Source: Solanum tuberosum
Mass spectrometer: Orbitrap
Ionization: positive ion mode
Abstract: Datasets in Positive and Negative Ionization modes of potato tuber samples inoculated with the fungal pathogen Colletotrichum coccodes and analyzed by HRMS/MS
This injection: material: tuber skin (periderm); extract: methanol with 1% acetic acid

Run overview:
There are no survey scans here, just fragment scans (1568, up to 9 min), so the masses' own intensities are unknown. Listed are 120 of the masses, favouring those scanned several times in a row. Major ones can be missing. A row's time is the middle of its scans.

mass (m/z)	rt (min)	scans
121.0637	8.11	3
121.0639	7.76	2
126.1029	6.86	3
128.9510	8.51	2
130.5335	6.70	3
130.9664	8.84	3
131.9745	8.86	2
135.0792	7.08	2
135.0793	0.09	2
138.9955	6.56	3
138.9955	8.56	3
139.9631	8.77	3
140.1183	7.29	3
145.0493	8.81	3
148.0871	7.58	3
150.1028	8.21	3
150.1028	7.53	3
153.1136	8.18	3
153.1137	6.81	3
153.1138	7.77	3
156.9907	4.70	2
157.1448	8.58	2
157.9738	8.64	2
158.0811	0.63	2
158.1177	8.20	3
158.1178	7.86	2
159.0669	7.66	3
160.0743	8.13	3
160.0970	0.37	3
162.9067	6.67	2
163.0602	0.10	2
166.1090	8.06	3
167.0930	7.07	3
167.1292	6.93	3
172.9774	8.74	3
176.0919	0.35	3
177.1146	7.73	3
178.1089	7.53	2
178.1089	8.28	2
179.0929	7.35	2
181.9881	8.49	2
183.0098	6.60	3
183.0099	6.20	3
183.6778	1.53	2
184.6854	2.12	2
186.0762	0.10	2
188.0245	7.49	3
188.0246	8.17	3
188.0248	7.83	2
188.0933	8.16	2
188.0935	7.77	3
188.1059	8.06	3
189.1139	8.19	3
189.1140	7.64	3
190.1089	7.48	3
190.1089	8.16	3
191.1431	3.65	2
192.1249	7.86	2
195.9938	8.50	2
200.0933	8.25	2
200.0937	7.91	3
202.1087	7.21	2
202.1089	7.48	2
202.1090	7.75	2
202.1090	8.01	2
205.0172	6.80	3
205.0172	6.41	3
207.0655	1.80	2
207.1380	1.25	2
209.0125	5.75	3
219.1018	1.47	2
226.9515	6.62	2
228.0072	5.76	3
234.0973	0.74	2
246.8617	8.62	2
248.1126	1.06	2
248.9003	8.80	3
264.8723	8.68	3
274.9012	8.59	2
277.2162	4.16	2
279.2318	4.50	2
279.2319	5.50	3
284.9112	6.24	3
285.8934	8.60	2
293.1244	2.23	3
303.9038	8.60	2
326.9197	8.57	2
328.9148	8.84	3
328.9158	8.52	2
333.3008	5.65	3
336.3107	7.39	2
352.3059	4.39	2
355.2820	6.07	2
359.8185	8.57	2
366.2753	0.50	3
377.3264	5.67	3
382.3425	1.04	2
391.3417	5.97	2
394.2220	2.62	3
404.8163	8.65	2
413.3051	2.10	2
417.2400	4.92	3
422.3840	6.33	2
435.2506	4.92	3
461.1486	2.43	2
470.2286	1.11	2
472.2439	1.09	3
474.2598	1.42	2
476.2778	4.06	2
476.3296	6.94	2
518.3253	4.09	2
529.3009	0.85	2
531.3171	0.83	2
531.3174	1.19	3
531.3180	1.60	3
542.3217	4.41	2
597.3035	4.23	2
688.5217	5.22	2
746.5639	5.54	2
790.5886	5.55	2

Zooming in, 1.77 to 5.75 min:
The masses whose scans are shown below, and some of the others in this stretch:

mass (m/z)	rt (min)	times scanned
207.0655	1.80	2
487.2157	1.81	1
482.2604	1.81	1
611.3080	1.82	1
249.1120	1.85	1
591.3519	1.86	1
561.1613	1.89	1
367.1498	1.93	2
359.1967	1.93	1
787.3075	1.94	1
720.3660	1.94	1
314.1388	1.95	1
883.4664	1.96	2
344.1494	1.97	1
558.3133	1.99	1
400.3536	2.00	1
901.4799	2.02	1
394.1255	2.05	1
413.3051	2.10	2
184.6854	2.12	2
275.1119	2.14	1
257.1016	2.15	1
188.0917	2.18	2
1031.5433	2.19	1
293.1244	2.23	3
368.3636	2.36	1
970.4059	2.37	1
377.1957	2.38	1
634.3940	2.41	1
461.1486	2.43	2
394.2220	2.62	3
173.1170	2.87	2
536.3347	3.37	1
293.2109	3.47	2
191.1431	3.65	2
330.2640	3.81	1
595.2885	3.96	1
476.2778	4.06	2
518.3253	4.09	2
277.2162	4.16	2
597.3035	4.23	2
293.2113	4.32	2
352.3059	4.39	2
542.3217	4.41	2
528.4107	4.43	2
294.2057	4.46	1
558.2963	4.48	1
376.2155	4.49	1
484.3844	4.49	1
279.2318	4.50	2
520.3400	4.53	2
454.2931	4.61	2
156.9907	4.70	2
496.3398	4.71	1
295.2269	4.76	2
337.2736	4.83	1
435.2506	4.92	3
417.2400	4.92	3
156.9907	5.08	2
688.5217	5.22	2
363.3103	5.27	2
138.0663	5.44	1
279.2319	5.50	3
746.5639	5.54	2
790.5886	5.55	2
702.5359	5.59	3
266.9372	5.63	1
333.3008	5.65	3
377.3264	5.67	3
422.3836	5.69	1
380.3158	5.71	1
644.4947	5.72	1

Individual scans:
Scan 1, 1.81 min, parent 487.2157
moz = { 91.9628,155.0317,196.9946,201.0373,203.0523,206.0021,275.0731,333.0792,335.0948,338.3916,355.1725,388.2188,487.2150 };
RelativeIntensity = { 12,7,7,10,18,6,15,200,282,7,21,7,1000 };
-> Peaks explained: 355.1725 C16H28NaO7+, 335.0948 C11H20NaO10+, 333.0792 C11H18NaO10+. Tentatively C=CC(C)(CCC=C(C)CO)OC1OC(COC2OCC(O)C(O)C2O)C(O)C(O)C1O or a related isomer (C21H36O11, [M+Na]+). Likely class: Fatty Acyls.
Chance of each structure for C21H36O11 [M+Na]+:
0.17 C=CC(C)(CCC=C(C)CO)OC1OC(COC2OCC(O)C(O)C2O)C(O)C(O)C1O
0.83 something else

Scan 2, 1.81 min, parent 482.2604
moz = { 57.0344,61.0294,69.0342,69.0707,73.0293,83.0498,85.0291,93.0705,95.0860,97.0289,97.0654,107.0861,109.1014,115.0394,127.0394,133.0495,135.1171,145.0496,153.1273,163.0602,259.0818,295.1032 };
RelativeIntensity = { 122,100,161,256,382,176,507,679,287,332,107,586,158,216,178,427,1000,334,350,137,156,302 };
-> Appears at about the same time as scan 1, and together they fit one molecule, C21H36O11, as [M+Na]+ there and [M+NH4]+ here. So this ion is probably C21H40NO11+.

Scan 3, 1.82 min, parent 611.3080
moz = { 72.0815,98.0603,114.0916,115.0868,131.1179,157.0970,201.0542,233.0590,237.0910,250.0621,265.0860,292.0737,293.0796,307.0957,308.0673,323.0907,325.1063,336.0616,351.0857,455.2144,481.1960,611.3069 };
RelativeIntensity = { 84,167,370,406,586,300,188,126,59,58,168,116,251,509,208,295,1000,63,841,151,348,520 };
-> Fragment formulas: 481.1960 C26H29N2O7+, 131.1179 C6H15N2O+, 115.0868 C5H11N2O+, 114.0916 C6H12NO+. Ion C32H43N4O8+, likely [M+H]+ of C32H42N4O8; structure open.
Chance of each structure for C32H42N4O8 [M+H]+:
0.22 COc1cc(C2Oc3c(OC)cc(C=CC(=O)NCCCCNC(C)=O)cc3C2C(=O)NCCCCNC(C)=O)ccc1O (in silico)
0.78 something else

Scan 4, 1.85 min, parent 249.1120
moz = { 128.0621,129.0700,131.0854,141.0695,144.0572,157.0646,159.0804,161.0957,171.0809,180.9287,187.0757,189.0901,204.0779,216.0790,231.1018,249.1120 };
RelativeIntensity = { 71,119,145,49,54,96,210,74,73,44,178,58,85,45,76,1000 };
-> Peaks explained: 231.1018 C14H15O3+, 187.0757 C12H11O2+, 159.0804 C11H11O+, 157.0646 C11H9O+, 131.0854 C10H11+, 129.0700 C10H9+. The ion is C14H17O4+.

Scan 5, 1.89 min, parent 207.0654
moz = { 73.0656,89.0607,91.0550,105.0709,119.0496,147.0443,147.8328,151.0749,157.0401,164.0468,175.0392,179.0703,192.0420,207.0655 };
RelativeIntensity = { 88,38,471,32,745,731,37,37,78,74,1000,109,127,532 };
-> Fragment formulas: 175.0392 C10H7O3+, 147.0443 C9H7O2+, 119.0496 C8H7O+. The ion is C11H11O4+. Likely class: Cinnamic acids and derivatives.

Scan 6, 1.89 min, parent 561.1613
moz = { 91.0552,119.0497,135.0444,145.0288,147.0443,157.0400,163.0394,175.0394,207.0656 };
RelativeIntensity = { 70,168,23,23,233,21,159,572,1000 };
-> Fragment formulas: 207.0656 C11H11O4+, 175.0394 C10H7O3+, 163.0394 C9H7O3+, 147.0443 C9H7O2+, 119.0497 C8H7O+, 91.0552 C7H7+. The ion is C27H29O13+. Likely class: Organooxygen compounds.

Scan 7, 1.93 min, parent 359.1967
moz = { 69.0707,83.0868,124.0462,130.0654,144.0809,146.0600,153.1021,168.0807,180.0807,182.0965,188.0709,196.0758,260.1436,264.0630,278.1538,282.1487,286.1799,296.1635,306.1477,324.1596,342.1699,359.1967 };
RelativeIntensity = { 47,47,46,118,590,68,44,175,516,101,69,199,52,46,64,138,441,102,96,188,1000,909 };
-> Fragments: 342.1699 C20H24NO4+, 286.1799 C18H24NO2+, 180.0807 C13H10N+, 144.0809 C10H10N+. The ion is C20H27N2O4+.

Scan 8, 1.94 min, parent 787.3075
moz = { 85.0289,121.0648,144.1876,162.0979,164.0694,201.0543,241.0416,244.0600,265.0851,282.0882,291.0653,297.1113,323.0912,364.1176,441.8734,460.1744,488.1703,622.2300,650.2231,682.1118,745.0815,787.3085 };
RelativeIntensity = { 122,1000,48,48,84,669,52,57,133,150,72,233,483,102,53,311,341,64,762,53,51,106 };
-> Assigned product ions: 650.2231 C34H36NO12+, 121.0648 C8H9O+. Ion C42H47N2O13+, likely [M+H]+ of C42H46N2O13; structure open. Likely class: Lignan glycosides.

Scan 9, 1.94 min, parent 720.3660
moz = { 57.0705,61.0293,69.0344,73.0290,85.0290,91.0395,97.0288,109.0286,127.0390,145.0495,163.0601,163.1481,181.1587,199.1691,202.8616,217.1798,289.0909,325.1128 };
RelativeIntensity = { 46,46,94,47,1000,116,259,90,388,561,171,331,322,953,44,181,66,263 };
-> Assigned ions: 199.1691 C12H23O2+, 85.0290 C4H5O2+. Ion C30H58NO18+, likely [M+NH4]+ of C30H54O18; structure open.

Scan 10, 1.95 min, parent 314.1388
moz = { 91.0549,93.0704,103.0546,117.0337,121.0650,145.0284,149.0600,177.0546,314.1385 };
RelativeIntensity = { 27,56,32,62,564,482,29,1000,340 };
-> Diagnostic: 177.0546 feruloyl acylium. [M+H]+, C18H19NO4, COc1cc(C=CC(=O)NCCc2ccc(O)cc2)ccc1O, feruloyltyramine [level 2]. Class: Benzenoids > Phenols.

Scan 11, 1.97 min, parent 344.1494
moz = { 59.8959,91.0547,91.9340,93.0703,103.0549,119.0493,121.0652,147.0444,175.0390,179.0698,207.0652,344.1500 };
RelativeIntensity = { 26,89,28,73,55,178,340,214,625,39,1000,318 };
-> Assigned product ions: 207.0652 C11H11O4+, 175.0390 C10H7O3+, 121.0652 C8H9O+. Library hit: N-trans-Sinapoyltyramine; C19H21NO5; [M+H]+; COc1cc(C=CC(=O)NCCc2ccc(O)cc2)cc(OC)c1O. Belongs to Phenylpropanoids and polyketides > Cinnamic acids and derivatives.

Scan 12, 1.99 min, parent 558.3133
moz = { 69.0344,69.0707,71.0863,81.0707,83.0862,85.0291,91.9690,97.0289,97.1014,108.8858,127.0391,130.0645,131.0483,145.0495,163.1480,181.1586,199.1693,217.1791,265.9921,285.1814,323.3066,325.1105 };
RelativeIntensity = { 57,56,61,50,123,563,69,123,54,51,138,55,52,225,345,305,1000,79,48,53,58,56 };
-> Ion C24H48NO13+, likely [M+NH4]+ of C24H44O13; structure open.

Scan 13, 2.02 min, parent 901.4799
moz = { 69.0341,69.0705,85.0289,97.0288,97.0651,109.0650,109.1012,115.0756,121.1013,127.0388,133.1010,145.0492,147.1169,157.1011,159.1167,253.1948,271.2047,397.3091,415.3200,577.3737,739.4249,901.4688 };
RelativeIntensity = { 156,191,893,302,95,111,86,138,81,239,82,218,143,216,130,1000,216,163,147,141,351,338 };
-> Assigned product ions: 739.4249 C39H63O13+, 253.1948 C19H25+, 97.0288 C5H5O2+, 85.0289 C4H5O2+. Level 3: related to the [M+H-H2O]+ ion of Protodeltonin, CC(CCC1(O)OC2CC3C4CC=C5CC(OC6OC(CO)C(OC7OC(CO)C(O)C(O)C7O)C(O)C6OC6OC(C)C(O)C(O)C6O)CCC5(C)C4CCC3(C)C2C1C)COC1OC(CO)C(O)C(O)C1O, with -C6H10O4 (-146.0579 Da). 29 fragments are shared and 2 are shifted. Ion formula C45H73O18+. Treat the relationship as a lead only.

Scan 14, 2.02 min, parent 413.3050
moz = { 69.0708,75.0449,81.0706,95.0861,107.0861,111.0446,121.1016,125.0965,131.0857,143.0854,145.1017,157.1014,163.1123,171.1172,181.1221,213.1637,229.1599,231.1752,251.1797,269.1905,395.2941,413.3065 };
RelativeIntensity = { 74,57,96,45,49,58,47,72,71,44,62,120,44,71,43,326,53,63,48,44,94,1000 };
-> Fragments: 395.2941 C27H39O2+, 213.1637 C16H21+, 157.1014 C12H13+, 81.0706 C6H9+. The ion is C27H41O3+.

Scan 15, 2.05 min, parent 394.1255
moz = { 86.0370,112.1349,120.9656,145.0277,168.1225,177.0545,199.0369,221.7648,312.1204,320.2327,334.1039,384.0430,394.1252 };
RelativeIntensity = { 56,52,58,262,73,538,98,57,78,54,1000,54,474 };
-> Precursor loses C2H4O2 to 334.1039. Formula candidates: C18H24N3O3S2+, score 0.68; C17H20N3O8+, score 0.09. If right, neutral C18H23N3O3S2, [M+H]+. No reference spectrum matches.

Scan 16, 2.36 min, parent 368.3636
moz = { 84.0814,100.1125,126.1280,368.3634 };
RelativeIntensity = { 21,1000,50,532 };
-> Assigned product ions: 126.1280 C8H16N+, 100.1125 C6H14N+. Ion C22H46N3O+, likely [M+H]+ of C22H45N3O; structure open.
Chance of each structure for C22H45N3O [M+H]+:
0.20 C=CCCCCCCCC(=O)N(CCCCN(C)C)CCCCN(C)C (in silico)
0.80 something else

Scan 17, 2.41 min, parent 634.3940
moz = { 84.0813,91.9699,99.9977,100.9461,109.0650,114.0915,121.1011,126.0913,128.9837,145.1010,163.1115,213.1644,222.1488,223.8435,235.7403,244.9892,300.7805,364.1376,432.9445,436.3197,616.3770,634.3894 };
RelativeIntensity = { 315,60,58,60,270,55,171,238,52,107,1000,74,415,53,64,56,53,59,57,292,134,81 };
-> Low-mass fragments fit 145.1010 C11H13+, 126.0913 C7H12NO+, 121.1011 C9H13+, 109.0650 C7H9O+, 84.0813 C5H10N+. Formula: undetermined. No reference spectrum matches.

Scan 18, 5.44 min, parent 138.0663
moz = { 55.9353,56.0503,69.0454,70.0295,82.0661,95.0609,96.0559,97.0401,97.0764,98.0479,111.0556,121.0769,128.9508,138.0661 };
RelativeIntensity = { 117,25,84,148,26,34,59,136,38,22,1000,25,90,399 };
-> Precursor loses HCN to 111.0556. Peaks explained: 111.0556 C5H7N2O+, 70.0295 C3H4NO+. Ion C6H8N3O+, likely [M+H]+ of C6H7N3O; structure open.
Chance of each structure for C6H7N3O [M+H]+:
0.07 N,N-bis(cyanomethyl)acetamide, CC(=O)N(CC#N)CC#N
0.04 2-[cyanomethyl(2-oxoethyl)amino]acetonitrile, N#CCN(CC#N)CC=O
0.89 something else

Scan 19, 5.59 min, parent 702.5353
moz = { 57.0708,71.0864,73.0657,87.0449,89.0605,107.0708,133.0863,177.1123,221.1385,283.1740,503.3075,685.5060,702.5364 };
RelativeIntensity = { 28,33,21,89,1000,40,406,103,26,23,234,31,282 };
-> Assigned ions: 503.3075 C22H47O12+, 177.1123 C8H17O4+, 133.0863 C6H13O3+, 89.0605 C4H9O2+. Ion formula probably C35H76NO12+.
Chance of each structure for C35H72O12 [M+NH4]+:
0.41 CCCCCCCCCCCCCOCCOCCOCCOCCOCCOCCOCCOCCOCCOCCOCCO
0.59 something else

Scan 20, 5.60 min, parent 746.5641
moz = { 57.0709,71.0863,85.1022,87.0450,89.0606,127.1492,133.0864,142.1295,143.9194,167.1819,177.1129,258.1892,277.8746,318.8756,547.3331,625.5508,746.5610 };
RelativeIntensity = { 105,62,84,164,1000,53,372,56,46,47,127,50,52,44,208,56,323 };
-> Peaks explained: 547.3331 C24H51O13+, 177.1129 C8H17O4+, 133.0864 C6H13O3+, 89.0606 C4H9O2+, 87.0450 C4H7O2+, 57.0709 C4H9+. Ion formula probably C37H80NO13+. Likely class: Organooxygen compounds.
Chance of each structure for C37H76O13 [M+NH4]+:
0.16 CCCCCCCCCCCCCOCCOCCOCCOCCOCCOCCOCCOCCOCCOCCOCCOCCO
0.06 CCCCCCCCCCCC(C)OCCOCCOCCOCCOCCOCCOCCOCCOCCOCCOCCOCCO (in silico)
0.78 something else

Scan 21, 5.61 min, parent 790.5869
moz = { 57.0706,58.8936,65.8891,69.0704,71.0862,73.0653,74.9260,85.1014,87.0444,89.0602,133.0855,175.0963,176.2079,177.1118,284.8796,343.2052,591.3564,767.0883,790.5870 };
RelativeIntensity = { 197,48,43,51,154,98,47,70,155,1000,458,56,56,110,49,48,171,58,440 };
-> Peaks explained: 133.0855 C6H13O3+, 89.0602 C4H9O2+, 57.0706 C4H9+. Ion C39H84NO14+, likely [M+NH4]+ of C39H80O14; structure open. Likely class: Organooxygen compounds.
Chance of each structure for C39H80O14 [M+NH4]+:
0.26 CCCCCCCCCCCCCOCCOCCOCCOCCOCCOCCOCCOCCOCCOCCOCCOCCOCCO
0.05 CC(C)CCCCCCCCCCOCCOCCOCCOCCOCCOCCOCCOCCOCCOCCOCCOCCOCCO
0.69 something else

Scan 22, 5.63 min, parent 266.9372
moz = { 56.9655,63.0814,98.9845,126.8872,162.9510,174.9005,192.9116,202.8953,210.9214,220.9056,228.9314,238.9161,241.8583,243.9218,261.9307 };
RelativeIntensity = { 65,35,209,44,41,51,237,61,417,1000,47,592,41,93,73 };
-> Likely inorganic or metal-containing ion.

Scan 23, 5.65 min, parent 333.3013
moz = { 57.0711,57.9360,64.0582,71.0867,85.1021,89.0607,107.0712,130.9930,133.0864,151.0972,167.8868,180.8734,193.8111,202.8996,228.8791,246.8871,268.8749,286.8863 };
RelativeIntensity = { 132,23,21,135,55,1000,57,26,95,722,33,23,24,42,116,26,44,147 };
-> Ion formula probably C19H41O4+. This scan alone may not settle the call.
Chance of each structure for C19H40O4 [M+H]+:
0.43 2-[2-(2-tridecoxyethoxy)ethoxy]ethanol, CCCCCCCCCCCCCOCCOCCOCCO
0.57 something else

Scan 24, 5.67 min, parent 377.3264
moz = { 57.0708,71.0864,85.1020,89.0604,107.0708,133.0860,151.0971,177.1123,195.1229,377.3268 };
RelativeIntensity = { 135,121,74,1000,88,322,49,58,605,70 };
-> Assigned ions: 195.1229 C8H19O5+, 107.0708 C4H11O3+, 71.0864 C5H11+, 57.0708 C4H9+. Tentatively 2-[2-[2-(2-tridecoxyethoxy)ethoxy]ethoxy]ethanol, CCCCCCCCCCCCCOCCOCCOCCOCCO or a related isomer (C21H44O5, [M+H]+). Likely class: Organooxygen compounds.

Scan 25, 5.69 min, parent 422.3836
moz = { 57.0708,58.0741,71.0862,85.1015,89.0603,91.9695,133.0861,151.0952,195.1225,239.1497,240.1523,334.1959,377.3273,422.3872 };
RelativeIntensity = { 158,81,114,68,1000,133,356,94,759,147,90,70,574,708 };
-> Precursor loses C2H7N to 377.3273. Ion C23H52NO5+, likely [M+NH4]+ of C23H48O5; structure open. This scan alone may not settle the call.
Chance of each structure for C23H48O5 [M+NH4]+:
0.39 2-[2-[2-(2-pentadecoxyethoxy)ethoxy]ethoxy]ethanol, CCCCCCCCCCCCCCCOCCOCCOCCOCCO
0.61 something else

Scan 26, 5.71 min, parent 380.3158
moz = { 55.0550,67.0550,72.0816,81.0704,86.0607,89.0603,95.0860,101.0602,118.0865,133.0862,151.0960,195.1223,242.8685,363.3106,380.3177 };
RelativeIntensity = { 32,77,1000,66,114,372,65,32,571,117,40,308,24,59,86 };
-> Fragment formulas: 118.0865 C5H12NO2+, 95.0860 C7H11+, 86.0607 C4H8NO+, 81.0704 C6H9+, 72.0816 C4H10N+, 67.0550 C5H7+. Ion C23H42NO3+, likely [M+H]+ of C23H41NO3; structure open. Likely class: Carboxylic acids and derivatives.

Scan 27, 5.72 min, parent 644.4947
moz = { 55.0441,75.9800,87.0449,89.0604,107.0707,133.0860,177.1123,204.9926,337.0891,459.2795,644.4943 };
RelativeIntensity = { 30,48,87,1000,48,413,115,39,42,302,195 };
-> Assigned ions: 459.2795 C20H43O11+, 177.1123 C8H17O4+, 133.0860 C6H13O3+, 107.0707 C4H11O3+, 89.0604 C4H9O2+, 87.0449 C4H7O2+. Ion C32H70NO11+, likely [M+NH4]+ of C32H66O11; structure open. Likely class: Organooxygen compounds.
Chance of each structure for C32H66O11 [M+NH4]+:
0.37 CCCCCCCCCCCCOCCOCCOCCOCCOCCOCCOCCOCCOCCOCCO
0.06 CC(C)CC(C)CC(CC(C)C)OCCOCCOCCOCCOCCOCCOCCOCCOCCOCCO
0.04 CCCCCCCCCCC(C)OCCOCCOCCOCCOCCOCCOCCOCCOCCOCCO (in silico)
0.53 something else

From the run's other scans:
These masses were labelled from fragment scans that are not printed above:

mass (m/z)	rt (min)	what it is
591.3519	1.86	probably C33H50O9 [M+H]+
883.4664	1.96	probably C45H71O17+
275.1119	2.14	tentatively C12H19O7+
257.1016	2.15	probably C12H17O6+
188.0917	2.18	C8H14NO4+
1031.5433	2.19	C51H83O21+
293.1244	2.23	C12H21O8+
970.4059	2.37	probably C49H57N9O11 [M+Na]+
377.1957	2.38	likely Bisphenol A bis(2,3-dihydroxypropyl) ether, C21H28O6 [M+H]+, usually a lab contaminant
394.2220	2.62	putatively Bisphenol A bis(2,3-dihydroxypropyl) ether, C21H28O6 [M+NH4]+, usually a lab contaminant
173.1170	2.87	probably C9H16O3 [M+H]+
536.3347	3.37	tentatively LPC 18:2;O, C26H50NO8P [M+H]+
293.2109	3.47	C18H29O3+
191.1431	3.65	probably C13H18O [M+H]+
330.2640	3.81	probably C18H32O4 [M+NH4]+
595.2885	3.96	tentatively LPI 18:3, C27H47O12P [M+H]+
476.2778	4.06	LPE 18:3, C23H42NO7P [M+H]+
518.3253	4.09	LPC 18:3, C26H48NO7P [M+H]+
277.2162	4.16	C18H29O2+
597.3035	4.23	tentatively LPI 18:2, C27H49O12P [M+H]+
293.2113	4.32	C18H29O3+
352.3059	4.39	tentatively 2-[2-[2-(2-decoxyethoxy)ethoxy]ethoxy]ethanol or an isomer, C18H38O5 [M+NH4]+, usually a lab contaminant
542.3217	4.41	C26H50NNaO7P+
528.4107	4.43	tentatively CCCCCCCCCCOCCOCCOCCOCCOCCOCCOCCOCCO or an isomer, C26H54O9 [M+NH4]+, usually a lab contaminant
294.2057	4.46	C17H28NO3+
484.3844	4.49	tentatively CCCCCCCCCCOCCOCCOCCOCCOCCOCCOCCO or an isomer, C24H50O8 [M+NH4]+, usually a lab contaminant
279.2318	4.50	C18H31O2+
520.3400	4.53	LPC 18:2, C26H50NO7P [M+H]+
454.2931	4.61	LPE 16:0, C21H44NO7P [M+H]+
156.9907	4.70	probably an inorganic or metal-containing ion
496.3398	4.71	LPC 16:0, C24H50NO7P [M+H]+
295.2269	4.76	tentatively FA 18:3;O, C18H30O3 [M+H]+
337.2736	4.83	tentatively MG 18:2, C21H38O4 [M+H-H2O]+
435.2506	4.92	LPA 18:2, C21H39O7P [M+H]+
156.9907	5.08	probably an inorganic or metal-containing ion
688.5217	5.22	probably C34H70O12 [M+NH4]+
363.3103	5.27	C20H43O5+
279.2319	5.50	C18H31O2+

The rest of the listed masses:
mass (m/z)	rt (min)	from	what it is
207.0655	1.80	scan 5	C11H11O4+
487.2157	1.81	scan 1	tentatively C=CC(C)(CCC=C(C)CO)OC1OC(COC2OCC(O)C(O)C2O)C(O)C(O)C1O or an isomer, C21H36O11 [M+Na]+
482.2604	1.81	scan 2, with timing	probably [M+NH4]+ of the molecule that gives 487.2157 (C21H36O11)
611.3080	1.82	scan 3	probably C32H42N4O8 [M+H]+
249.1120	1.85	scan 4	C14H17O4+
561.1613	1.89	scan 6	C27H29O13+
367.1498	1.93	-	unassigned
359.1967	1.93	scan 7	C20H27N2O4+
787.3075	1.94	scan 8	probably C42H46N2O13 [M+H]+
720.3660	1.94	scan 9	probably C30H54O18 [M+NH4]+
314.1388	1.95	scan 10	putatively feruloyltyramine, C18H19NO4 [M+H]+
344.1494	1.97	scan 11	putatively N-trans-Sinapoyltyramine, C19H21NO5 [M+H]+
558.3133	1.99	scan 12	probably C24H44O13 [M+NH4]+
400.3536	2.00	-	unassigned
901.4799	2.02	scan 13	C45H73O18+
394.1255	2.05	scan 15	unassigned
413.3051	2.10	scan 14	C27H41O3+
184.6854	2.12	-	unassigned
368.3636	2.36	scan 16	probably C22H45N3O [M+H]+
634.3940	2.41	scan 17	unassigned
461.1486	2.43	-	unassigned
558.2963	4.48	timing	probably [M+K]+ of the molecule that gives 520.3400 (LPC 18:2)
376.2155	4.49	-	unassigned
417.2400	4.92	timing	probably [M+H-H2O]+ of the molecule that gives 435.2506 (LPA 18:2)
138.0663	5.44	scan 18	probably C6H7N3O [M+H]+
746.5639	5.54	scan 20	tentatively C37H80NO13+
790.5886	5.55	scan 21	probably C39H80O14 [M+NH4]+
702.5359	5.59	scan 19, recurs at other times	tentatively C35H76NO12+ (perhaps background, or a peak's tail)
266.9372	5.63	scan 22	probably an inorganic or metal-containing ion
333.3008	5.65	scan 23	tentatively C19H41O4+
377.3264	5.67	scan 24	tentatively 2-[2-[2-(2-tridecoxyethoxy)ethoxy]ethoxy]ethanol or an isomer, C21H44O5 [M+H]+, usually a lab contaminant
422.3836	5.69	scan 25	probably C23H48O5 [M+NH4]+
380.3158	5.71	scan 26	probably C23H41NO3 [M+H]+
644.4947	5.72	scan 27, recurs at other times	probably C32H66O11 [M+NH4]+ (perhaps background, or a peak's tail)

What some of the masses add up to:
- At 1.81 min, 2 masses probably come from one molecule, tentatively C=CC(C)(CCC=C(C)CO)OC1OC(COC2OCC(O)C(O)C2O)C(O)C(O)C1O or an isomer (C21H36O11): 487.2157 [M+Na]+ and 482.2604 [M+NH4]+.
- At 4.53 min, 2 masses probably come from one molecule, LPC 18:2 (C26H50NO7P): 520.3400 [M+H]+ and 558.2963 [M+K]+.
- At 4.92 min, 2 masses probably come from one molecule, LPA 18:2 (C21H39O7P): 435.2506 [M+H]+ and 417.2400 [M+H-H2O]+.